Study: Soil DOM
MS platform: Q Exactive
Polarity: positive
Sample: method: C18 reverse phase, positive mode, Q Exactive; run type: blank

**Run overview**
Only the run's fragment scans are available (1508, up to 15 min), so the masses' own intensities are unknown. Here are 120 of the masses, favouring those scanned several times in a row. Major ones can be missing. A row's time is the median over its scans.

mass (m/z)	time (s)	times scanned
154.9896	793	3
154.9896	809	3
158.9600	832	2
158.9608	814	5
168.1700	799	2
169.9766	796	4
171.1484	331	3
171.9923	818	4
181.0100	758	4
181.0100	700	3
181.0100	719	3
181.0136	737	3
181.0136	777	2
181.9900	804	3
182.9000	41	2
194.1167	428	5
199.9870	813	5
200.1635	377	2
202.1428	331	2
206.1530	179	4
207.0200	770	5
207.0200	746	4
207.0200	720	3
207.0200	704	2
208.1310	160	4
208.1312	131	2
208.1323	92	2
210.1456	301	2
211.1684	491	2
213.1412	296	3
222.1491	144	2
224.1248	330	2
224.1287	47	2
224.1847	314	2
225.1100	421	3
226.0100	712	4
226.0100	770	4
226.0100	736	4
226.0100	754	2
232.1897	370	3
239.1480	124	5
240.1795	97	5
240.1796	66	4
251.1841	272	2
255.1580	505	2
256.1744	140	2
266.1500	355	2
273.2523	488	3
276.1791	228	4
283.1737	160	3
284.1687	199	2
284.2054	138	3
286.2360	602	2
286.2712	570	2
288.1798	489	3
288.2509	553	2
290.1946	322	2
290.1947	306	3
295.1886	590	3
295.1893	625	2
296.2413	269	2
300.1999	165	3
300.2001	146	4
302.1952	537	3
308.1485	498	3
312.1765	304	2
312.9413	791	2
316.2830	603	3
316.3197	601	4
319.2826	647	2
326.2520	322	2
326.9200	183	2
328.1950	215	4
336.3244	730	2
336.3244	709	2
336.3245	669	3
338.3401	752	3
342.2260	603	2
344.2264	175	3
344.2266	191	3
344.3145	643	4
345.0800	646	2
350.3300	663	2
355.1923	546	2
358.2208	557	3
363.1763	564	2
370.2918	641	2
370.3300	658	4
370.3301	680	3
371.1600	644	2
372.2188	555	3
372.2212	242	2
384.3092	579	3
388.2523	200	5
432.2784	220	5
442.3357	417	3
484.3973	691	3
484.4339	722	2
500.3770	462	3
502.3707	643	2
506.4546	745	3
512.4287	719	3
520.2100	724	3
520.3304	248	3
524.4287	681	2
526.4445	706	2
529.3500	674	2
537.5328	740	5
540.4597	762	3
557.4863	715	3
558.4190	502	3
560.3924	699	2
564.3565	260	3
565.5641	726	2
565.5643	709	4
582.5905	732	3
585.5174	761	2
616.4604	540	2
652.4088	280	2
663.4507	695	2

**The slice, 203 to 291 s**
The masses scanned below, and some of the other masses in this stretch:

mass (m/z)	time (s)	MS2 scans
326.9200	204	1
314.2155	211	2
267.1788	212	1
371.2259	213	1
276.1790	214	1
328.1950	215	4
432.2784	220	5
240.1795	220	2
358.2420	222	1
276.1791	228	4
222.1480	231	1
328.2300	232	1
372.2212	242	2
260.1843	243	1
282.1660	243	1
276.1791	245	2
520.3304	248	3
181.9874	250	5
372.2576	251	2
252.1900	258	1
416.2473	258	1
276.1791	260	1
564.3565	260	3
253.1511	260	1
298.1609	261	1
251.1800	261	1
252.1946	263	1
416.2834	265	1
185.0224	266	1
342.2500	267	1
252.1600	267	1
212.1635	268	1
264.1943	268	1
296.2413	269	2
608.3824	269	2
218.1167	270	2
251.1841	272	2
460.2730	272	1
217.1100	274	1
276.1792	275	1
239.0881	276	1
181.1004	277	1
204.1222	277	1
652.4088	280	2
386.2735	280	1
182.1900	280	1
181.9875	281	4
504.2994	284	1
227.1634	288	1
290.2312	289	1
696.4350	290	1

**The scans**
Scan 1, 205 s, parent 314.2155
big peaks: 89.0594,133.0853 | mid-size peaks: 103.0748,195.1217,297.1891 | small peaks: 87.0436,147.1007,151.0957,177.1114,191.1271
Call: C13H32NO7+; most likely C13H28O7 as [M+NH4]+. No structure assigned. Class: Organooxygen compounds.
Peak assignments: 87.0436 C4H7O2+; 89.0594 C4H9O2+; 103.0748 C5H11O2+; 133.0853 C6H13O3+; 147.1007 C7H15O3+; 195.1217 C8H19O5+; 297.1891 C13H29O7+ (NH3 lost)

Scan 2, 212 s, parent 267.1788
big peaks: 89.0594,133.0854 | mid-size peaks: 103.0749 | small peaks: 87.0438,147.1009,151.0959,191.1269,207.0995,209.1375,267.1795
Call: C12H27O6+; most likely C12H26O6 as [M+H]+. No structure assigned. Class: Organooxygen compounds.
Ranked candidates for C12H26O6 [M+H]+: CC(CO)OCC(C)OCCOCCOCCO (in silico) 8%; CC(CO)OC(C)COCCOCCOCCO (in silico) 4%; CC(O)COC(C)COCCOCCOCCO (in silico) 3%; not listed 85%
Peak assignments: 87.0438 C4H7O2+; 89.0594 C4H9O2+; 103.0749 C5H11O2+; 133.0854 C6H13O3+; 151.0959 C6H15O4+; 267.1795 precursor

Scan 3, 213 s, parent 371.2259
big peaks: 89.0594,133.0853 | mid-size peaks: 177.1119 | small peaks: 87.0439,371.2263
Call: Ion formula C16H35O9+; adduct and structure open. Class: Organooxygen compounds.
Peak assignments: 89.0594 C4H9O2+; 133.0853 C6H13O3+; 177.1119 C8H17O4+; 371.2263 precursor

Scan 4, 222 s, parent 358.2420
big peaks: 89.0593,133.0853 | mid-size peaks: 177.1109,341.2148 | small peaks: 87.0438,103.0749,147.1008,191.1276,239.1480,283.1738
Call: C15H36NO8+; most likely C15H32O8 as [M+NH4]+. No structure assigned. Class: Organooxygen compounds.
Peak assignments: 87.0438 C4H7O2+; 89.0593 C4H9O2+; 103.0749 C5H11O2+; 133.0853 C6H13O3+; 177.1109 C8H17O4+; 283.1738 C12H27O7+ (C3H9NO lost); 341.2148 C15H33O8+ (NH3 lost)

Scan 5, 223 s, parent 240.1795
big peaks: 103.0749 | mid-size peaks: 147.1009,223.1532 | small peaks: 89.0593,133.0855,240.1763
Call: Best structure, with high confidence: Tetraglyme, COCCOCCOCCOCCOC (C10H22O5, [M+NH4]+). Class: Organooxygen compounds.
Ranked candidates for C10H22O5 [M+NH4]+: Tetraglyme, COCCOCCOCCOCCOC 97%; not listed 3%
Peak assignments: 103.0749 C5H11O2+; 147.1009 C7H15O3+; 223.1532 C10H23O5+ (NH3 lost)

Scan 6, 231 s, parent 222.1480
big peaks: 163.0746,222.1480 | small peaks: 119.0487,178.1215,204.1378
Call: Ion formula C13H20NO2+; adduct and structure open.
Peak assignments: 119.0487 C8H7O+; 163.0746 C10H11O2+ (C3H9N lost); 204.1378 C13H18NO+ (H2O lost); 222.1480 precursor

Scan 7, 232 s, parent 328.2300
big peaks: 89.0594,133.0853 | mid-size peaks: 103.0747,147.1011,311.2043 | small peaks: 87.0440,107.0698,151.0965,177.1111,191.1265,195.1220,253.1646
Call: C14H34NO7+; most likely C14H30O7 as [M+NH4]+. No structure assigned. Class: Organooxygen compounds.
Ranked candidates for C14H30O7 [M+NH4]+: OCCCOCCOCCOCCOCCOCCCO 10%; OCCCOCCCOCCOCCOCCOCCO (in silico) 5%; CC(O)COC(C)COCCOCCOCCOCCO (in silico) 4%; not listed 81%
Peak assignments: 89.0594 C4H9O2+; 103.0747 C5H11O2+; 133.0853 C6H13O3+; 147.1011 C7H15O3+; 177.1111 C8H17O4+; 195.1220 C8H19O5+; 311.2043 C14H31O7+ (NH3 lost)

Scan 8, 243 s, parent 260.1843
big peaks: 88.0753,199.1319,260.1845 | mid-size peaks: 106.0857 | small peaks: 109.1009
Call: Ion formula C13H26NO4+; adduct and structure open. Class: Fatty Acyls.
Peak assignments: 88.0753 C4H10NO+; 106.0857 C4H12NO2+; 109.1009 C8H13+; 199.1319 C11H19O3+ (C2H7NO lost); 260.1845 precursor

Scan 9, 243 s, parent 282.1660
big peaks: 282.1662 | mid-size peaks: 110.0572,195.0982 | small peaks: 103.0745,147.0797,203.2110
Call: C13H25NNaO4+; most likely C13H25NO4 as [M+Na]+. No structure assigned. Class: Carboxylic acids and derivatives.
Peak assignments: 103.0745 C5H11O2+; 110.0572 C4H9NNaO+; 147.0797 C10H11O+; 195.0982 C9H16NaO3+ (C4H9NO lost); 282.1662 precursor

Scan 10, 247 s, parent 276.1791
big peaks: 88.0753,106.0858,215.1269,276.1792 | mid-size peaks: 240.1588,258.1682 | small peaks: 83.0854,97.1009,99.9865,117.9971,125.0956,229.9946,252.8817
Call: C13H26NO5+; most likely C13H25NO5 as [M+H]+. No structure assigned.
Ranked candidates for C13H25NO5 [M+H]+: O=C(O)CCCCCCCC(=O)OCCNCCO (in silico) 19%; O=C(O)CCCCCCCC(=O)N(CCO)CCO (in silico) 5%; not listed 76%
Peak assignments: 88.0753 C4H10NO+; 106.0858 C4H12NO2+; 215.1269 C11H19O4+ (C2H7NO lost); 240.1588 C13H22NO3+ (2 H2O lost); 258.1682 C13H24NO4+ (H2O lost); 276.1792 precursor

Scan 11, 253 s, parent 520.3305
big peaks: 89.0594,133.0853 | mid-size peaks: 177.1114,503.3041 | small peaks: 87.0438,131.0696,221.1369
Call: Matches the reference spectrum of undecaethylene glycol. Formula C22H46O12, ion [M+NH4]+, structure C(COCCOCCOCCOCCO)OCCOCCOCCOCCOCCOCCO. Class: Organooxygen compounds.
Peak assignments: 87.0438 C4H7O2+; 89.0594 C4H9O2+; 131.0696 C6H11O3+; 133.0853 C6H13O3+; 177.1114 C8H17O4+; 221.1369 C10H21O5+; 503.3041 C22H47O12+ (NH3 lost)

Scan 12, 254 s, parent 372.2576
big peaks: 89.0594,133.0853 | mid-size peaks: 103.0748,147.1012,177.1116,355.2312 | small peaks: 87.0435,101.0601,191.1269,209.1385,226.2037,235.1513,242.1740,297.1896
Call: C16H38NO8+; most likely C16H34O8 as [M+NH4]+. No structure assigned. Class: Organooxygen compounds.
Ranked candidates for C16H34O8 [M+NH4]+: COCCOCCOCCOCCOCCOCCOCCOC 8%; CC(O)COC(C)COCCOCCOCCOCCOCCO (in silico) 6%; OCCCOCCOCCOCCOCCOCCOCCCO 4%; not listed 82%
Peak assignments: 89.0594 C4H9O2+; 103.0748 C5H11O2+; 133.0853 C6H13O3+; 147.1012 C7H15O3+; 177.1116 C8H17O4+; 191.1269 C9H19O4+; 355.2312 C16H35O8+ (NH3 lost)

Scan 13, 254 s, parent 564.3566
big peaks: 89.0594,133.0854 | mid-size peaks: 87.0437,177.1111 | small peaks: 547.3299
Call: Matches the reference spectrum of dodecaethylene glycol. Formula C24H50O13, ion [M+NH4]+, structure OCCOCCOCCOCCOCCOCCOCCOCCOCCOCCOCCOCCO. Belongs to Organooxygen compounds.
Peak assignments: 87.0437 C4H7O2+; 89.0594 C4H9O2+; 133.0854 C6H13O3+; 177.1111 C8H17O4+; 547.3299 C24H51O13+ (NH3 lost)

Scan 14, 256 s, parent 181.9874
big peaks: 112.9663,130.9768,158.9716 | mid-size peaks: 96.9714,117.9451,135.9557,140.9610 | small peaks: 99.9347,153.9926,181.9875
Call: Likely inorganic or metal-containing ion.

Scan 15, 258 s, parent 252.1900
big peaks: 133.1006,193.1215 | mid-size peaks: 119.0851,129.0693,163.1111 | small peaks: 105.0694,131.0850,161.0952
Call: Unassigned.

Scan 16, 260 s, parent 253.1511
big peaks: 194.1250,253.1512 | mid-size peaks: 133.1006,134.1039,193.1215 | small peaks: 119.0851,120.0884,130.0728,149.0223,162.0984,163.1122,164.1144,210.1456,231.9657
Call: Not annotated.

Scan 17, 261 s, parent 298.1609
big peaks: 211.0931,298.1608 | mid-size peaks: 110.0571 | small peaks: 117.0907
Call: Tentative composition C13H25NNaO5+. Class: Carboxylic acids and derivatives.
Peak assignments: 110.0571 C4H9NNaO+; 211.0931 C9H16NaO4+ (C4H9NO lost); 298.1608 precursor

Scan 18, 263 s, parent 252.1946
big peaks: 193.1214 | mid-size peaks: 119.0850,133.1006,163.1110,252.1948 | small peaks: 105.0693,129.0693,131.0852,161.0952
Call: Ion formula C15H26NO2+; adduct and structure open.
Peak assignments: 119.0850 C9H11+; 129.0693 C10H9+; 133.1006 C10H13+; 163.1110 C11H15O+ (C4H11NO lost); 193.1214 C12H17O2+ (C3H9N lost); 252.1948 precursor

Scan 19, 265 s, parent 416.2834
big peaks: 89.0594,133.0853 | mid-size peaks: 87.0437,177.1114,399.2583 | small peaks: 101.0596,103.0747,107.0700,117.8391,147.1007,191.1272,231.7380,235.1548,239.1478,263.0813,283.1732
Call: C18H42NO9+; most likely C18H38O9 as [M+NH4]+. No structure assigned. Class: Organooxygen compounds.
Ranked candidates for C18H38O9 [M+NH4]+: CC(O)COC(C)COCCOCCOCCOCCOCCOCCO (in silico) 13%; COCCOCCOCCOCCOCCOCCOCCOCCCO 5%; COCCOCCOCCOCCOCCOCCOCCOCCOC 5%; CC(CO)OCC(C)OCCOCCOCCOCCOCCOCCO (in silico) 3%; not listed 74%
Peak assignments: 87.0437 C4H7O2+; 89.0594 C4H9O2+; 103.0747 C5H11O2+; 133.0853 C6H13O3+; 147.1007 C7H15O3+; 177.1114 C8H17O4+; 191.1272 C9H19O4+; 399.2583 C18H39O9+ (NH3 lost)

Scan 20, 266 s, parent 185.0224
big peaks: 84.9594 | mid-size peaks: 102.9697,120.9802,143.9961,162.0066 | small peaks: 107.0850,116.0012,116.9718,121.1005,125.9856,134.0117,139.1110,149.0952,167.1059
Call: Reads as calcium adduct ion (CaC5H9N2O3+).

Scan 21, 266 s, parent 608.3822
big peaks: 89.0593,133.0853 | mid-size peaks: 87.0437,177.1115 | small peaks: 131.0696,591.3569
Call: Level 3: C26H54O14 | [M+NH4]+ | HO-PEG13-OH or isomer | C(COCCOCCOCCOCCOCCOCCOCCOCCOCCO)OCCOCCOCCO.
Peak assignments: 87.0437 C4H7O2+; 89.0593 C4H9O2+; 133.0853 C6H13O3+; 177.1115 C8H17O4+

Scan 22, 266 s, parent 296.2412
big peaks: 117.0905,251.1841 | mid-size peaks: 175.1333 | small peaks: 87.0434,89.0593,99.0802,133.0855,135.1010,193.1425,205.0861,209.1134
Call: [M+NH4]+ of C14H30O5; best candidate, uncertain: CCOCC(C)OCC(C)OCC(C)OCC(C)O. Class: Organooxygen compounds.
Ranked candidates for C14H30O5 [M+NH4]+: CCOCC(C)OCC(C)OCC(C)OCC(C)O 62%; 2-[2-[2-(2-ethoxypropoxy)propoxy]propoxy]propan-1-ol, CCOC(C)COC(C)COC(C)COC(C)CO 6%; not listed 32%
Peak assignments: 89.0593 C4H9O2+; 117.0905 C6H13O2+; 193.1425 C9H21O4+; 251.1841 C12H27O5+ (C2H7N lost)

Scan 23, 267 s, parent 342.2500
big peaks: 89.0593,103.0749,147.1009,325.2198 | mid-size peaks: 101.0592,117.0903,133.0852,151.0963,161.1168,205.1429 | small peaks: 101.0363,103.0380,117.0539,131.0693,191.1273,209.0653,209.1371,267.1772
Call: Low-mass fragments fit 151.0963 C6H15O4+, 133.0852 C6H13O3+, 131.0693 C6H11O3+, 117.0903 C6H13O2+, 117.0539 C5H9O3+, 103.0749 C5H11O2+, 101.0592 C5H9O2+, 89.0593 C4H9O2+.

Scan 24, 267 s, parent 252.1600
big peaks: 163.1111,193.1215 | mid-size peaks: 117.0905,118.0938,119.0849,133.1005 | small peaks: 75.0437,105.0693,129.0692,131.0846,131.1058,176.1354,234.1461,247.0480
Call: Low-mass fragments fit 163.1111 C11H15O+, 133.1005 C10H13+, 119.0849 C9H11+, 117.0905 C6H13O2+.

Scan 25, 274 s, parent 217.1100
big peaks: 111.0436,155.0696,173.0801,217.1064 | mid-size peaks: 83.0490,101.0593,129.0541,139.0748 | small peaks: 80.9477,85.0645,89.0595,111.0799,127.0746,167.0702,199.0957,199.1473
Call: Low-mass fragments fit 83.0490 C5H7O+.

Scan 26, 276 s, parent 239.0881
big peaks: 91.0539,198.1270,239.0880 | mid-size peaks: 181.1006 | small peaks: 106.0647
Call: Likely Lactone G (AA-DEG), O=C1CCCCC(=O)OCCOCCO1 (C10H16O5, [M+Na]+). Another ion of the same compound would help confirm this.
Peak assignments: 91.0539 C7H7+; 239.0880 precursor

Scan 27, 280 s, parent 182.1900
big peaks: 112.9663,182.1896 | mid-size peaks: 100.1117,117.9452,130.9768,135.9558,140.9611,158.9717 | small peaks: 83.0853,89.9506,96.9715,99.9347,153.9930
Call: Tentative composition C12H24N+. Much of the strong signal is not assigned to this ion.

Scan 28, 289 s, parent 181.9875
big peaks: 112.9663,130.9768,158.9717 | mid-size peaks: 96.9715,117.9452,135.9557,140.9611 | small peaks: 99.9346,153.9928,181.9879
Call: Likely inorganic or metal-containing ion.

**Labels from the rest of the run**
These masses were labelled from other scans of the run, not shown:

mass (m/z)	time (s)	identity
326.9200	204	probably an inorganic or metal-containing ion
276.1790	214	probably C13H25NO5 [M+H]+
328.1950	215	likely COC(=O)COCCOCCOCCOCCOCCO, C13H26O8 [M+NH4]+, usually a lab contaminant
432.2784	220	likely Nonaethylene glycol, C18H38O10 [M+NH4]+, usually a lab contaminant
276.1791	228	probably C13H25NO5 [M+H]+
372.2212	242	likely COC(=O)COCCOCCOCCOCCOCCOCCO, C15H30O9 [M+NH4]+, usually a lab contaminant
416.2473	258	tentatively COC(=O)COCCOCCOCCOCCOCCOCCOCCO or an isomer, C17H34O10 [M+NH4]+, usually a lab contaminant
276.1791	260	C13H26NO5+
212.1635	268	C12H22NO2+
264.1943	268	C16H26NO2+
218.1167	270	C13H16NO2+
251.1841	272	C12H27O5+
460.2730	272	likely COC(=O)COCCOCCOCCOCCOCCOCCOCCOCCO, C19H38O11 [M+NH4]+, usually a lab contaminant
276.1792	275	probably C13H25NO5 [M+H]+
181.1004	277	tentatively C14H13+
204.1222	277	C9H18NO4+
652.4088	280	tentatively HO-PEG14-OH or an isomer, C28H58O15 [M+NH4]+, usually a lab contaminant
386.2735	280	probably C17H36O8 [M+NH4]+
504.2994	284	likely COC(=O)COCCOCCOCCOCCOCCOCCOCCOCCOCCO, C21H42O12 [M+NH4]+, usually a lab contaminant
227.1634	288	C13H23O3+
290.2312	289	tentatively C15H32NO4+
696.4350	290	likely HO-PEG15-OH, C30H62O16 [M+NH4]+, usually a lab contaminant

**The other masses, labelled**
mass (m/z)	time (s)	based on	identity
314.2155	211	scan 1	probably C13H28O7 [M+NH4]+
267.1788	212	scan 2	probably C12H26O6 [M+H]+
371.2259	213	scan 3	C16H35O9+
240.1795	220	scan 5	Tetraglyme, C10H22O5 [M+NH4]+, usually a lab contaminant
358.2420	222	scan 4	probably C15H32O8 [M+NH4]+
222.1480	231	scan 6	C13H20NO2+
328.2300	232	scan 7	probably C14H30O7 [M+NH4]+
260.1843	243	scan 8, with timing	probably [M+H]+ of the molecule that gives 282.1660 (C13H25NO4)
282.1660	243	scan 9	probably C13H25NO4 [M+Na]+
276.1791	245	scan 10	probably C13H25NO5 [M+H]+
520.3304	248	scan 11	putatively undecaethylene glycol, C22H46O12 [M+NH4]+, usually a lab contaminant
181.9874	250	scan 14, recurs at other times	probably an inorganic or metal-containing ion (perhaps background, or a peak's tail)
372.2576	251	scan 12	probably C16H34O8 [M+NH4]+
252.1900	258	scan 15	unassigned
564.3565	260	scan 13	putatively dodecaethylene glycol, C24H50O13 [M+NH4]+, usually a lab contaminant
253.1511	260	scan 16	unassigned
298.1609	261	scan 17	tentatively C13H25NNaO5+
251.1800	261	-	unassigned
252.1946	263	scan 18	C15H26NO2+
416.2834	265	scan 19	probably C18H38O9 [M+NH4]+
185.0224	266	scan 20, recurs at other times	probably a calcium adduct ion (perhaps background, or a peak's tail)
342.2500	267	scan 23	unassigned
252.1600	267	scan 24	unassigned
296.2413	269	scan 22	tentatively CCOCC(C)OCC(C)OCC(C)OCC(C)O, C14H30O5 [M+NH4]+, usually a lab contaminant
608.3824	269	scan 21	tentatively HO-PEG13-OH or an isomer, C26H54O14 [M+NH4]+, usually a lab contaminant
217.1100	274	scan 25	unassigned
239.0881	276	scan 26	likely Lactone G (AA-DEG), C10H16O5 [M+Na]+, usually a lab contaminant
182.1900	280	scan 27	tentatively C12H24N+ (the spectrum may be mixed)
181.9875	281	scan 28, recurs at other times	probably an inorganic or metal-containing ion (perhaps background, or a peak's tail)

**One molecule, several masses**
- At 243 s, 2 masses probably come from one molecule, C13H25NO4: 282.1660 [M+Na]+ and 260.1843 [M+H]+.